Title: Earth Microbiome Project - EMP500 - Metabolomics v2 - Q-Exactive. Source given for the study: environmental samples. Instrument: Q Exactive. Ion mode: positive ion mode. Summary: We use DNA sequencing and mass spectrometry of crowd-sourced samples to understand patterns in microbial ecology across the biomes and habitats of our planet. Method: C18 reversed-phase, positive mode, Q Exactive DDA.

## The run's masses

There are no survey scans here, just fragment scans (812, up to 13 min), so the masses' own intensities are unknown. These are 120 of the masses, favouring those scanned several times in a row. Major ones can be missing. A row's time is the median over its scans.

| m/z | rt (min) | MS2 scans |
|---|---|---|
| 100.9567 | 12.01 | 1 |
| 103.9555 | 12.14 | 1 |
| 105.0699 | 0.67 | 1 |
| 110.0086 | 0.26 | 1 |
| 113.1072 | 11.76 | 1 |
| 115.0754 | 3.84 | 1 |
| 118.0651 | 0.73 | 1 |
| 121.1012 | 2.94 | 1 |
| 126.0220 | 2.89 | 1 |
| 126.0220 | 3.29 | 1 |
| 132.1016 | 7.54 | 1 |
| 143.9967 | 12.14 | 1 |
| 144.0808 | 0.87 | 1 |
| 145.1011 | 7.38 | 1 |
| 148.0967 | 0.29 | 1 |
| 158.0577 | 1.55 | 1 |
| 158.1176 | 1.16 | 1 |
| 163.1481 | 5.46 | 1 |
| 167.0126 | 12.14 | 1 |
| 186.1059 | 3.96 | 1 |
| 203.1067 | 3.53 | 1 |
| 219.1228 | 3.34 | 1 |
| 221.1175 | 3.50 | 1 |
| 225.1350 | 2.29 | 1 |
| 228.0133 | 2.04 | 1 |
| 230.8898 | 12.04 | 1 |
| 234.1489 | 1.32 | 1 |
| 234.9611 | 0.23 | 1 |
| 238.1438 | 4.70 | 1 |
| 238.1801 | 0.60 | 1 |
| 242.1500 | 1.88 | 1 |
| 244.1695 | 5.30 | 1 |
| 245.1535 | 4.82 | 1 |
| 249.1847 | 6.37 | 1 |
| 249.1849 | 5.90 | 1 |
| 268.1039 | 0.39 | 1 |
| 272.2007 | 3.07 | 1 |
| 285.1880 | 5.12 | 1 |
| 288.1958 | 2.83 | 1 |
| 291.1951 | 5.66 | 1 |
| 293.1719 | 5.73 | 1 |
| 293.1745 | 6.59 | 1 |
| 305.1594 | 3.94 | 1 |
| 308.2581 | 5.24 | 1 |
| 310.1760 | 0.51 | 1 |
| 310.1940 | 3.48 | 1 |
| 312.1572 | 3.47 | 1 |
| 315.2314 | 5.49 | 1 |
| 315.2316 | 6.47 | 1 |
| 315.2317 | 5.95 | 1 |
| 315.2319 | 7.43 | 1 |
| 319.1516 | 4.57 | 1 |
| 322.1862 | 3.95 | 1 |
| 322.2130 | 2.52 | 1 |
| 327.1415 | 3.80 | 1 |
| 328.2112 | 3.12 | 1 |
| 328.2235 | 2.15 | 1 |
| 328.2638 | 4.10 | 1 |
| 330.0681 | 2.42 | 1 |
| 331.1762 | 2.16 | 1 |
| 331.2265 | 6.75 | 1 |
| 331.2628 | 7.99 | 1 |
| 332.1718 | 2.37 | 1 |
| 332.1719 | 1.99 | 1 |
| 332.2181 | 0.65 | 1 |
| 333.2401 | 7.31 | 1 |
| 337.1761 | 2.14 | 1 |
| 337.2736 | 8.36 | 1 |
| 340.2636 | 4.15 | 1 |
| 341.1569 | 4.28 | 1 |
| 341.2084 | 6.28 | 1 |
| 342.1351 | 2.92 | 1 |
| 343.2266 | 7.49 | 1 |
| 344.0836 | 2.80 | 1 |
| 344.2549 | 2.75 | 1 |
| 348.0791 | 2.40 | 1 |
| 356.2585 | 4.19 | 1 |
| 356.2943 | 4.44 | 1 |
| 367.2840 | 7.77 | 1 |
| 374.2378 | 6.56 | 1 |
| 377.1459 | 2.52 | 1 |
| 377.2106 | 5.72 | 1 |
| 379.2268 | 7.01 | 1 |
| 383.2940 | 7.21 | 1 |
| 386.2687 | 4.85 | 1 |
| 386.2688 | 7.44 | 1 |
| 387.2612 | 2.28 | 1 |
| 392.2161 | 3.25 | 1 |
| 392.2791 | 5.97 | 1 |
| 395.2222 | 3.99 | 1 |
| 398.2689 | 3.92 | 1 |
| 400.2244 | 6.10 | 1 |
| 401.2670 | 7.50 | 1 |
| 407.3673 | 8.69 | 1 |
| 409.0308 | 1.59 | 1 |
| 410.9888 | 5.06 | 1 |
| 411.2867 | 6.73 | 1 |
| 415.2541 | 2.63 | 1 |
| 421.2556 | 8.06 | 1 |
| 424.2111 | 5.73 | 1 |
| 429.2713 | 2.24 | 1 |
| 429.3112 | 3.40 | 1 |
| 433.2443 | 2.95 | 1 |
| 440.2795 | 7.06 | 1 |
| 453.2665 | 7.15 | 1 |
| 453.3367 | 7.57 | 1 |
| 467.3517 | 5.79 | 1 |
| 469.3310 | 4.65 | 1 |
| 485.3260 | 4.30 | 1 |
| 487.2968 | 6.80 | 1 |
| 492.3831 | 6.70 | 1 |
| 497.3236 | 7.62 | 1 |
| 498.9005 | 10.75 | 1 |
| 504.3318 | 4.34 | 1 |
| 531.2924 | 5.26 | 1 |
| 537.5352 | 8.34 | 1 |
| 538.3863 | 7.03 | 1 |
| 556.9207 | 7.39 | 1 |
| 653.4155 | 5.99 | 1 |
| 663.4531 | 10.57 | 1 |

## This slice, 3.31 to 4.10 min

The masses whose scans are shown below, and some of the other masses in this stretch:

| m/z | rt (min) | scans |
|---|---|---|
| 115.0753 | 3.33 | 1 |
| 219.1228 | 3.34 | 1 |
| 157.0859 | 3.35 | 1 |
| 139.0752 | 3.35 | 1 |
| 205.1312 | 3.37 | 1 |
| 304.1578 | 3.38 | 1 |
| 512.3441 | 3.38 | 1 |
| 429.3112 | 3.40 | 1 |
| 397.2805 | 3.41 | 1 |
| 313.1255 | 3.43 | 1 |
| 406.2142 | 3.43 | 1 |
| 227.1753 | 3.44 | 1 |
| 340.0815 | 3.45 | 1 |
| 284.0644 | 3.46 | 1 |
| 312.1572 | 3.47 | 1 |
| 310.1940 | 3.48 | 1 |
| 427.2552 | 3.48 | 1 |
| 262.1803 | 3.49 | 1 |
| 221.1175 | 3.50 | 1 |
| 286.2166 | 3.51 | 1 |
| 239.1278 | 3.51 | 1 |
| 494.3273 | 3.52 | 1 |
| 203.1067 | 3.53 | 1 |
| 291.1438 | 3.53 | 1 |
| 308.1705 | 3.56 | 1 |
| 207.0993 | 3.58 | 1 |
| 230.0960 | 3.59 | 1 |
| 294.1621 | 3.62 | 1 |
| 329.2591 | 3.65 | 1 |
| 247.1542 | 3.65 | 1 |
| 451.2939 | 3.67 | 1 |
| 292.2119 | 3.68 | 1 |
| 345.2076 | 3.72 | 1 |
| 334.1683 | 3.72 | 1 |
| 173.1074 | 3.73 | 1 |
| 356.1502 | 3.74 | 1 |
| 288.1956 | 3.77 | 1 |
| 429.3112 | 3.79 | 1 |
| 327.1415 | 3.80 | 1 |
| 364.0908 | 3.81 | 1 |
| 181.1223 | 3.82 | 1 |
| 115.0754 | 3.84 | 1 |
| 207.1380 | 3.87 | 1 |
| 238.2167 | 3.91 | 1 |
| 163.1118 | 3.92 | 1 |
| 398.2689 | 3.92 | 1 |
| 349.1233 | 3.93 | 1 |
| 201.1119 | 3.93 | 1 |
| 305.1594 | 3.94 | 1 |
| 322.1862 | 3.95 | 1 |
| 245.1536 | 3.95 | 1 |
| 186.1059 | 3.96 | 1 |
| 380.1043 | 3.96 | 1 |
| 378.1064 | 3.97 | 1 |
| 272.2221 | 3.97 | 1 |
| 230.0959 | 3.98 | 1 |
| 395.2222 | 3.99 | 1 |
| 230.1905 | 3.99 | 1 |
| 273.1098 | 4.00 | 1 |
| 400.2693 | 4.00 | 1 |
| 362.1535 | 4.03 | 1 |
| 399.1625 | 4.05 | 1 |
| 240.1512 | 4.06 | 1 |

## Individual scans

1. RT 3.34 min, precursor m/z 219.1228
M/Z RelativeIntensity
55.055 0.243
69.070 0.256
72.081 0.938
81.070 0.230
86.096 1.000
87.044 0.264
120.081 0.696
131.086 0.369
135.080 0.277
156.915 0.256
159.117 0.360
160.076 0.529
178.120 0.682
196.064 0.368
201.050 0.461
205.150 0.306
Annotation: Small ions: 120.081 C8H10N+, 87.044 C4H7O2+, 86.096 C5H12N+, 81.070 C6H9+, 72.081 C4H10N+, 69.070 C5H9+, 55.055 C4H7+.

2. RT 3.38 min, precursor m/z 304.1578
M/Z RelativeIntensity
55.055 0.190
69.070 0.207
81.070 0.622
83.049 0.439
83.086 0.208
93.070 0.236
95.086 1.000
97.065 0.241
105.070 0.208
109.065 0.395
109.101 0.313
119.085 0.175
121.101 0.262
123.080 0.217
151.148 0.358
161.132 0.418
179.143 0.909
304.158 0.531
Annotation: Likely formula C14H25NO4S ([M+H]+, ion C14H26NO4S+).
Peaks: m/z 55.055 C4H7+; m/z 69.070 C5H9+; m/z 81.070 C6H9+; m/z 83.049 C5H7O+; m/z 83.086 C6H11+; m/z 93.070 C7H9+; m/z 95.086 C7H11+; m/z 97.065 C6H9O+; m/z 105.070 C8H9+; m/z 109.065 C7H9O+; m/z 109.101 C8H13+; m/z 119.085 C9H11+; m/z 121.101 C9H13+; m/z 123.080 C8H11O+; m/z 151.148 C11H19+; m/z 161.132 C12H17+; m/z 179.143 C12H19O+; m/z 304.158 C14H26NO4S+ precursor

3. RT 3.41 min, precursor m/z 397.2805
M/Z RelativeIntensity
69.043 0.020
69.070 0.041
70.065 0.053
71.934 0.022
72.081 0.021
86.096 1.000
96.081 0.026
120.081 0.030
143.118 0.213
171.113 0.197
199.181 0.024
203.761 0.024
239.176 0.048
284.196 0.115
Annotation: Candidate ion formulas, none certain: C20H37N4O4+ 0.70. If right, neutral C20H36N4O4, [M+H]+. Assuming C20H37N4O4+: fragment formulas: 284.196 C14H26N3O3+, 239.176 C13H23N2O2+, 171.113 C8H15N2O2+, 143.118 C7H15N2O+, 86.096 C5H12N+, 70.065 C4H8N+, 69.070 C5H9+.

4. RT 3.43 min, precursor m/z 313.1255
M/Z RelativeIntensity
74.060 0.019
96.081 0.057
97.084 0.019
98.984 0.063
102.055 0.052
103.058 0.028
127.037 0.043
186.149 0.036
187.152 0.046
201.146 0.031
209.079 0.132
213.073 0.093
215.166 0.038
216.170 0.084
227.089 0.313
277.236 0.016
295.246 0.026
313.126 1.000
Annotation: Likely formula C13H22O7 ([M+Na]+, ion C13H22NaO7+). A better scan would help confirm this.
Candidates for C13H22O7 [M+Na]+, with the chance of each: COC(=O)CC(C)OC(=O)CC(C)OC(=O)CC(C)O, p=12%; not listed, p=88%
Peaks: m/z 127.037 C4H8NaO3+; m/z 209.079 C9H14NaO4+; m/z 213.073 C8H14NaO5+; m/z 227.089 C9H16NaO5+ (loss of C4H6O2); m/z 313.126 C13H22NaO7+ precursor

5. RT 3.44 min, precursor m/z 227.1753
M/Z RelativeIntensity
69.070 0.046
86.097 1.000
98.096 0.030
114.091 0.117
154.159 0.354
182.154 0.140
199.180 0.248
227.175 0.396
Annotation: Tentatively Cyclo(L-leucyl-leucyl), CC(C)CC1NC(=O)C(CC(C)C)NC1=O or a related isomer (C12H22N2O2, [M+H]+).
Peaks: m/z 69.070 C5H9+; m/z 86.097 C5H12N+; m/z 114.091 C6H12NO+; m/z 154.159 C10H20N+ (loss of C2H3NO2); m/z 182.154 C11H20NO+ (loss of CH3NO); m/z 199.180 C11H23N2O+ (loss of CO); m/z 227.175 C12H23N2O2+ precursor

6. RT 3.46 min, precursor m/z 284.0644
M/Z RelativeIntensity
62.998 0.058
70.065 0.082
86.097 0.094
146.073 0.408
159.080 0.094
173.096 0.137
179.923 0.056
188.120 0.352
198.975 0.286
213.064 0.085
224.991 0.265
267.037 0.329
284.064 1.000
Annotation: Best ion formula, uncertain: C13H19BrNO+.
Peaks: m/z 70.065 C4H8N+; m/z 86.097 C5H12N+; m/z 146.073 C10H10O+•; m/z 188.120 C13H16O+•; m/z 198.975 C8H8BrO+ (loss of C5H11N); m/z 224.991 C10H10BrO+ (loss of C3H9N); m/z 267.037 C13H16BrO+ (loss of NH3); m/z 284.064 C13H19BrNO+ precursor

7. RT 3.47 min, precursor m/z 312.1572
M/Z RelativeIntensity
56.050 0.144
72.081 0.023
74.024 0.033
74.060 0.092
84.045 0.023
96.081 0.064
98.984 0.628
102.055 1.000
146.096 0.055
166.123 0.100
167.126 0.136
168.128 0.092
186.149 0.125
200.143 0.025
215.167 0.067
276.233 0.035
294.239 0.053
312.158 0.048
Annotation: Small ions: 166.123 C10H16NO+, 146.096 C10H12N+, 102.055 C4H8NO2+, 96.081 C6H10N+, 74.060 C3H8NO+, 56.050 C3H6N+.

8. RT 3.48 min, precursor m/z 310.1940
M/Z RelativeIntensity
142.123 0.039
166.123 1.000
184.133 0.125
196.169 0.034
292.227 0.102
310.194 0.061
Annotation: Best ion formula, uncertain: C14H29O7+. The selected precursor is its M+1 isotope peak.

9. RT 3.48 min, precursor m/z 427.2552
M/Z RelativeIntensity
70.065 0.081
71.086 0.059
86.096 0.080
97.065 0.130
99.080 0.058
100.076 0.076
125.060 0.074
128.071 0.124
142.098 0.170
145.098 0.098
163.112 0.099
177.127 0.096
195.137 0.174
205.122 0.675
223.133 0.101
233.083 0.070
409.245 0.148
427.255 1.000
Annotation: Mass differences fit H2O to 409.245. Candidate ion formulas, none certain: C20H35N4O6+ 0.66. If right, neutral C20H34N4O6, [M+H]+. Assuming C20H35N4O6+: assigned ions: 409.245 C20H33N4O5+, 223.133 C13H19O3+, 205.122 C13H17O2+, 195.137 C12H19O2+, 177.127 C12H17O+, 163.112 C11H15O+, 145.098 C6H13N2O2+, 142.098 C6H12N3O+, 128.071 C6H10NO2+, 125.060 C7H9O2+, 100.076 C5H10NO+, 99.080 C6H11O+, 97.065 C6H9O+, 86.096 C5H12N+, 71.086 C5H11+, 70.065 C4H8N+.

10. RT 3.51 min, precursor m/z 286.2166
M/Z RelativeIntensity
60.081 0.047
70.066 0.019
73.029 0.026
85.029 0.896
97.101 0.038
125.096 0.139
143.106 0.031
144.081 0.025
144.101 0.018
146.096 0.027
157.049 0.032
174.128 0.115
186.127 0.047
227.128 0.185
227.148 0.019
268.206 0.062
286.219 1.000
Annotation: Small ions: 174.128 C12H16N+, 125.096 C8H13O+, 85.029 C4H5O2+, 60.081 C3H10N+.

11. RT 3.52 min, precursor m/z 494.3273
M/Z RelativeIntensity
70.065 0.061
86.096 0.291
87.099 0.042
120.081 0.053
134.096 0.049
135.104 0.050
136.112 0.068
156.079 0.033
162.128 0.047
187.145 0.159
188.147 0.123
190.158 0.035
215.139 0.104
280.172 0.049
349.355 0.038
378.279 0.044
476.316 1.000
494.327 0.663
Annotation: Mass differences fit H2O to 476.316. Small ions: 136.112 C9H14N+, 120.081 C8H10N+, 86.096 C5H12N+, 70.065 C4H8N+.

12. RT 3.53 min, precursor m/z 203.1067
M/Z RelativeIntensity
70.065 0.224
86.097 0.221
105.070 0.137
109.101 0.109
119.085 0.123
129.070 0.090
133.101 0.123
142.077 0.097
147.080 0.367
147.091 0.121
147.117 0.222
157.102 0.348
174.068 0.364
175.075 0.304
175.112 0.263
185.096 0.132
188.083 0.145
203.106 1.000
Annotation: Mass differences fit H2O to 185.096, CO to 175.112, C2H4 to 175.075, CH2O2 to 157.102. Small ions: 157.102 C12H13+, 147.117 C11H15+, 133.101 C10H13+, 129.070 C10H9+, 119.085 C9H11+, 109.101 C8H13+, 105.070 C8H9+, 86.097 C5H12N+, 70.065 C4H8N+.

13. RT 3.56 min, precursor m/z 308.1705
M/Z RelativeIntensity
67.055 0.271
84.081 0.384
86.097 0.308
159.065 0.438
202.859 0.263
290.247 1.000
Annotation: Best ion formula, uncertain: C13H26NO7+. Another ion of the same compound would help confirm this.
Peaks: m/z 67.055 C5H7+; m/z 159.065 C7H11O4+

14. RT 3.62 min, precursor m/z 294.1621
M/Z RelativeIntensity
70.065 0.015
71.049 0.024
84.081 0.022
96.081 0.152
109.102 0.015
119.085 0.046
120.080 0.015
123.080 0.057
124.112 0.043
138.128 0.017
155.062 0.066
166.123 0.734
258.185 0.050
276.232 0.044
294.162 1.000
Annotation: Small ions: 166.123 C10H16NO+, 124.112 C8H14N+, 123.080 C8H11O+, 119.085 C9H11+, 96.081 C6H10N+. Candidate ion formulas, none certain: C17H25ClNO+ 0.28.

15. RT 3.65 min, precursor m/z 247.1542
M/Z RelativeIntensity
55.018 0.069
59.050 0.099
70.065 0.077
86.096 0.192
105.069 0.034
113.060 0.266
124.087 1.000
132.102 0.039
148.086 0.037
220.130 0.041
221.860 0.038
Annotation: Small ions: 124.087 C6H10N3+, 113.060 C6H9O2+, 86.096 C5H12N+, 70.065 C4H8N+, 59.050 C3H7O+, 55.018 C3H3O+.

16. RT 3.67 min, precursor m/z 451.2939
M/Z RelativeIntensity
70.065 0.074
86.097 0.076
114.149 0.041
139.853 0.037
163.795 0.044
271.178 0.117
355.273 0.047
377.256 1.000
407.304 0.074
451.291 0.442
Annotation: Best ion formula, uncertain: C26H40N2NaO3+. Another ion of the same compound would help confirm this.
Peaks: m/z 70.065 C4H8N+; m/z 86.097 C5H12N+; m/z 271.178 C15H24N2NaO+; m/z 377.256 C23H34N2NaO+ (loss of C3H6O2); m/z 407.304 C25H40N2NaO+ (loss of CO2); m/z 451.291 C26H40N2NaO3+ precursor

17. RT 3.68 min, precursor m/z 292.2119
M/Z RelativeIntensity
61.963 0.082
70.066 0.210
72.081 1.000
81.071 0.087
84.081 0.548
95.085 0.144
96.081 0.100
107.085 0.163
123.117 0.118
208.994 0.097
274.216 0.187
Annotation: Candidate ion formulas, none certain: C14H30NO5+ 0.90. Assuming C14H30NO5+: assigned product ions: 123.117 C9H15+, 107.085 C8H11+, 95.085 C7H11+, 81.071 C6H9+.

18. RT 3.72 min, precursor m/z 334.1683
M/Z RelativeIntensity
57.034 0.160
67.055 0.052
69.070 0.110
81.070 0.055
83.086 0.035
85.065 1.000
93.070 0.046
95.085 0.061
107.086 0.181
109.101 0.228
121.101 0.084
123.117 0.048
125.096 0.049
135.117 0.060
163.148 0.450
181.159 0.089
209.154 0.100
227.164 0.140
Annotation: Best ion formula, uncertain: C15H28NO5S+.
Peaks: m/z 57.034 C3H5O+; m/z 67.055 C5H7+; m/z 69.070 C5H9+; m/z 81.070 C6H9+; m/z 85.065 C5H9O+; m/z 93.070 C7H9+; m/z 95.085 C7H11+; m/z 107.086 C8H11+; m/z 109.101 C8H13+; m/z 121.101 C9H13+; m/z 123.117 C9H15+; m/z 125.096 C8H13O+; m/z 135.117 C10H15+; m/z 163.148 C12H19+; m/z 181.159 C12H21O+; m/z 209.154 C13H21O2+; m/z 227.164 C13H23O3+

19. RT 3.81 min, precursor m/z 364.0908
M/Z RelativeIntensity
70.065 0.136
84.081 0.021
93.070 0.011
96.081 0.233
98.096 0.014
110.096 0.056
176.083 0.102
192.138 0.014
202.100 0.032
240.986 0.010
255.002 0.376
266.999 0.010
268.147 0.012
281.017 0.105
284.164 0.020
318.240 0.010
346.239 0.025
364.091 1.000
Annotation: Small ions: 110.096 C7H12N+, 96.081 C6H10N+, 84.081 C5H10N+, 70.065 C4H8N+. Candidate ion formulas, none certain: C18H23BrNO2+ 0.37; C12H19N3O8P+ 0.17; C13H19ClN3O7+ 0.13.

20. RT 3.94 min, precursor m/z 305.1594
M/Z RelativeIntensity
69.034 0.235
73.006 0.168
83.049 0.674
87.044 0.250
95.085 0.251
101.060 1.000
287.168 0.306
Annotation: Likely formula C14H24O7 ([M+H]+, ion C14H25O7+).
Peaks: m/z 69.034 C4H5O+; m/z 83.049 C5H7O+; m/z 87.044 C4H7O2+; m/z 95.085 C7H11+; m/z 101.060 C5H9O2+

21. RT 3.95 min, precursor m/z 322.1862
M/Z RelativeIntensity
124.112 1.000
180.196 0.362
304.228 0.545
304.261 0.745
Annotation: Best ion formula, uncertain: C14H28NO7+. Another ion of the same compound would help confirm this.

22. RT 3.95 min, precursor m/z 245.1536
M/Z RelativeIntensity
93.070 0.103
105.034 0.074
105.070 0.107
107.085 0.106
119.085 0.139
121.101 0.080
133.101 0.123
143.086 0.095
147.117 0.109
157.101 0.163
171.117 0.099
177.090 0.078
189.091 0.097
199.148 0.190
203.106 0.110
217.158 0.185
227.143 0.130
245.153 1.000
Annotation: Mass differences fit H2O to 227.143, CO to 217.158, C3H6 to 203.106, CH2O2 to 199.148. Small ions: 171.117 C13H15+, 157.101 C12H13+, 147.117 C11H15+, 143.086 C11H11+, 133.101 C10H13+, 121.101 C9H13+, 119.085 C9H11+, 107.085 C8H11+, 105.070 C8H9+, 93.070 C7H9+.

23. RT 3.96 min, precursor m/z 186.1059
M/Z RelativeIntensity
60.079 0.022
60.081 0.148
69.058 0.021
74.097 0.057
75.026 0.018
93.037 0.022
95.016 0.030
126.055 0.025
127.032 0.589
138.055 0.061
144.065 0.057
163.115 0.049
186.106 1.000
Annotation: Best ion formula, uncertain: C8H16N3S+. May be an in-source fragment.
Peaks: m/z 60.081 C3H10N+; m/z 74.097 C4H12N+; m/z 127.032 C5H7N2S+ (loss of C3H9N); m/z 186.106 C8H16N3S+ precursor

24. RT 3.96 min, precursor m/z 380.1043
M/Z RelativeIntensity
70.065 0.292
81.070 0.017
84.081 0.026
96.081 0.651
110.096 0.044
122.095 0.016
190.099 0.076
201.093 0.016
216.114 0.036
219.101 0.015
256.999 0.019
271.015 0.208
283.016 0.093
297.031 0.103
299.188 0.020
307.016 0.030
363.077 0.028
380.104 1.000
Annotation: Small ions: 110.096 C7H12N+, 96.081 C6H10N+, 70.065 C4H8N+. Candidate ion formulas, none certain: C21H19NO4P+ 0.13.

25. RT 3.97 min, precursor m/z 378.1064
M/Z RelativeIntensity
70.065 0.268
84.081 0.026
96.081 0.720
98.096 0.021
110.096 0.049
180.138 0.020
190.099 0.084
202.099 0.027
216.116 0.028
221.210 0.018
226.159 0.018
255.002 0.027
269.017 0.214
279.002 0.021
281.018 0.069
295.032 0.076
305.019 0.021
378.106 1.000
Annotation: Small ions: 110.096 C7H12N+, 96.081 C6H10N+, 70.065 C4H8N+. Candidate ion formulas, none certain: C13H21N3O8P+ 0.39; C19H25BrNO2+ 0.33.

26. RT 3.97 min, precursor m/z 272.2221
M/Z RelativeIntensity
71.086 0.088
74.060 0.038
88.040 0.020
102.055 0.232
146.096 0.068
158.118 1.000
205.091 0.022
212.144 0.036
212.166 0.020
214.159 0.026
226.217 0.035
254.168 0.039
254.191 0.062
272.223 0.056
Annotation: Likely formula C15H29NO3 ([M+H]+, ion C15H30NO3+). Class: Carboxylic acids and derivatives.
Peaks: m/z 71.086 C5H11+; m/z 102.055 C4H8NO2+; m/z 146.096 C10H12N+; m/z 158.118 C8H16NO2+; m/z 272.223 C15H30NO3+ precursor

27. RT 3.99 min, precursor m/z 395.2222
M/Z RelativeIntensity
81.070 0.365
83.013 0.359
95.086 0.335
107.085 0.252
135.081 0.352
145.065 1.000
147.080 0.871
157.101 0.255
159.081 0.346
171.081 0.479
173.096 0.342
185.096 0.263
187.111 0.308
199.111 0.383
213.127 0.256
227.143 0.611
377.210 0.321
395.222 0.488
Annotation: Composition C25H31O4+; not identified further.
Peaks: m/z 81.070 C6H9+; m/z 83.013 C4H3O2+; m/z 95.086 C7H11+; m/z 107.085 C8H11+; m/z 135.081 C9H11O+; m/z 145.065 C10H9O+; m/z 147.080 C10H11O+; m/z 157.101 C12H13+; m/z 159.081 C11H11O+; m/z 171.081 C12H11O+; m/z 173.096 C12H13O+; m/z 185.096 C13H13O+; m/z 187.111 C13H15O+; m/z 199.111 C14H15O+; m/z 213.127 C15H17O+; m/z 227.143 C16H19O+; m/z 377.210 C25H29O3+ (loss of H2O); m/z 395.222 C25H31O4+ precursor

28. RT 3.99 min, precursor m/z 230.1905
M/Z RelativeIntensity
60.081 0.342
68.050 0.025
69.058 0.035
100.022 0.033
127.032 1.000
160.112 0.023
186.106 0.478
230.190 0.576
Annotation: Composition C16H24N+; not identified further. A better scan would help confirm this. Much of the strong signal is not assigned to this ion.

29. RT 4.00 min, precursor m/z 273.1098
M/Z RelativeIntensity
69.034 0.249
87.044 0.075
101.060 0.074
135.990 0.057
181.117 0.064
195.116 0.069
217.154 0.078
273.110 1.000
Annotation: Best ion formula, uncertain: C14H18NaO4+.
Peaks: m/z 69.034 C4H5O+; m/z 87.044 C4H7O2+; m/z 101.060 C5H9O2+; m/z 273.110 C14H18NaO4+ precursor

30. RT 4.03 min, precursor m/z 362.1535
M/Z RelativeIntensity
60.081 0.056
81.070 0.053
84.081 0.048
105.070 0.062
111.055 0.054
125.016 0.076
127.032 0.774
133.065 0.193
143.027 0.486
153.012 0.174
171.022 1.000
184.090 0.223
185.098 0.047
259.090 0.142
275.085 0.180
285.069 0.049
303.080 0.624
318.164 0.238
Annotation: Mass differences fit CO2 to 318.164, C3H9N to 303.080. Candidate ion formulas, none certain: C18H24N3O3S+ 0.73. If right, neutral C18H23N3O3S, [M+H]+. Assuming C18H24N3O3S+: assigned product ions: 318.164 C17H24N3OS+, 303.080 C15H15N2O3S+, 285.069 C15H13N2O2S+, 275.085 C14H15N2O2S+, 259.090 C14H15N2OS+, 184.090 C8H14N3S+, 153.012 C6H5N2OS+, 143.027 C5H7N2OS+, 133.065 C9H9O+, 127.032 C5H7N2S+, 125.016 C5H5N2S+, 111.055 C5H7N2O+, 105.070 C8H9+, 84.081 C5H10N+, 81.070 C6H9+, 60.081 C3H10N+.

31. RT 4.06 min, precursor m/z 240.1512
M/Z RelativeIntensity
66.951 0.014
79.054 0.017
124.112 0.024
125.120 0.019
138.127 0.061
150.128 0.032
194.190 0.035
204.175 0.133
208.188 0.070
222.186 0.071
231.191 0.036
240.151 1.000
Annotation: Mass differences fit HCl to 204.175. Small ions: 150.128 C10H16N+, 138.127 C9H16N+, 124.112 C8H14N+, 79.054 C6H7+.

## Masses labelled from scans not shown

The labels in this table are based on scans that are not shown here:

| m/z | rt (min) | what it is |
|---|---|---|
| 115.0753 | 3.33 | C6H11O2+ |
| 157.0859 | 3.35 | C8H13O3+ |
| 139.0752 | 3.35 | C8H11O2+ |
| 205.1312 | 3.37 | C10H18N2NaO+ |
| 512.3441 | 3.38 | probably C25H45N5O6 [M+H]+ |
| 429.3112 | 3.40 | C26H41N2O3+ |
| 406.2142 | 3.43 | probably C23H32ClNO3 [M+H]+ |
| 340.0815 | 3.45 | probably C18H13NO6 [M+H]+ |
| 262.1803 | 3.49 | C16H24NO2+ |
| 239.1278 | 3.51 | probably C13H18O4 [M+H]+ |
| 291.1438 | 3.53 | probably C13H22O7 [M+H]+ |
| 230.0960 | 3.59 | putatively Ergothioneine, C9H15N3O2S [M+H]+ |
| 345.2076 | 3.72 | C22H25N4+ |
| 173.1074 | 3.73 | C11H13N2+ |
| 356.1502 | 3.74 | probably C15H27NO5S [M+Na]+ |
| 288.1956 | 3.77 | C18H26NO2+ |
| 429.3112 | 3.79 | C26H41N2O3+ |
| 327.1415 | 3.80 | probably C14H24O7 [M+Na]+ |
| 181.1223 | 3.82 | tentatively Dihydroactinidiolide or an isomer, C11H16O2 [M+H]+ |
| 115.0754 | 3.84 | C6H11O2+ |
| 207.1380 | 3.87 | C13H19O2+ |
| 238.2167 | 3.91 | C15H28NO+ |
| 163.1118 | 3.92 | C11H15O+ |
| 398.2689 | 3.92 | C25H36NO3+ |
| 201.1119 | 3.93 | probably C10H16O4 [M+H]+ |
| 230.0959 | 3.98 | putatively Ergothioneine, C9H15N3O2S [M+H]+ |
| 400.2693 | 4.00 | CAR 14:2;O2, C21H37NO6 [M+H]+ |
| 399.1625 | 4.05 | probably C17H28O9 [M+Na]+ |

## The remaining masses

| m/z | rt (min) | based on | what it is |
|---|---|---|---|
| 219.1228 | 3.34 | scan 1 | unknown |
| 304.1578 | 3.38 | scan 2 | probably C14H25NO4S [M+H]+ |
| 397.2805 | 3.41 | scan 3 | unknown |
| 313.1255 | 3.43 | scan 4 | probably C13H22O7 [M+Na]+ |
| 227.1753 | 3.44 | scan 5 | tentatively Cyclo(L-leucyl-leucyl) or an isomer, C12H22N2O2 [M+H]+ |
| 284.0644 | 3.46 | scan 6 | tentatively C13H19BrNO+ |
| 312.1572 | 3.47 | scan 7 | unknown |
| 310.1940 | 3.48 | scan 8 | perhaps an isotope peak of C14H29O7+ |
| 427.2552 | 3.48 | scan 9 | unknown |
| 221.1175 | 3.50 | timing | probably [M+H-H2O]+ of the molecule that gives 239.1278 (C13H18O4) |
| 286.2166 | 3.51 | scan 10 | unknown |
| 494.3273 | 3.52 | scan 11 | unknown |
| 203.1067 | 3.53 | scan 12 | unknown |
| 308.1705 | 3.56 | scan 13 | tentatively C13H26NO7+ |
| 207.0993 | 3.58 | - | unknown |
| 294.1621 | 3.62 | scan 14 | unknown |
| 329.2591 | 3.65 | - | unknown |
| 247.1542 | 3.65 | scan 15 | unknown |
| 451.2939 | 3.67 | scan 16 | tentatively C26H40N2NaO3+ |
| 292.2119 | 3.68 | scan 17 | unknown |
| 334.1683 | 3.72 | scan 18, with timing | probably [M+H]+ of the molecule that gives 356.1502 (C15H27NO5S) |
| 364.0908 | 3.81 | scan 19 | unknown |
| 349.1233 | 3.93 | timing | probably [M+2Na-H]+ of the molecule that gives 305.1594 (C14H24O7) |
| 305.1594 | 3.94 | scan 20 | probably C14H24O7 [M+H]+ |
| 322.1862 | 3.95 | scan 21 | tentatively C14H28NO7+ |
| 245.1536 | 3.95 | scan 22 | unknown |
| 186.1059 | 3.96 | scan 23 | tentatively C8H16N3S+ |
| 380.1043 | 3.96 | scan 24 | unknown |
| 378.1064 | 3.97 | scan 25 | unknown |
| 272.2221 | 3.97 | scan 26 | probably C15H29NO3 [M+H]+ |
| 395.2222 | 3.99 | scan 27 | C25H31O4+ |
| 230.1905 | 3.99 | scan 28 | probably C16H24N+ (the spectrum may be mixed) |
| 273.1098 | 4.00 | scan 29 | tentatively C14H18NaO4+ |
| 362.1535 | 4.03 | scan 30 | unknown |
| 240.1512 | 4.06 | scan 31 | unknown |

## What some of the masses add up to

- At 3.51 min, 2 masses probably come from one molecule, C13H18O4: 239.1278 [M+H]+ and 221.1175 [M+H-H2O]+.
- At 3.74 min, 2 masses probably come from one molecule, C15H27NO5S: 356.1502 [M+Na]+ and 334.1683 [M+H]+.
- At 3.94 min, 2 masses probably come from one molecule, C14H24O7: 305.1594 [M+H]+ and 349.1233 [M+2Na-H]+.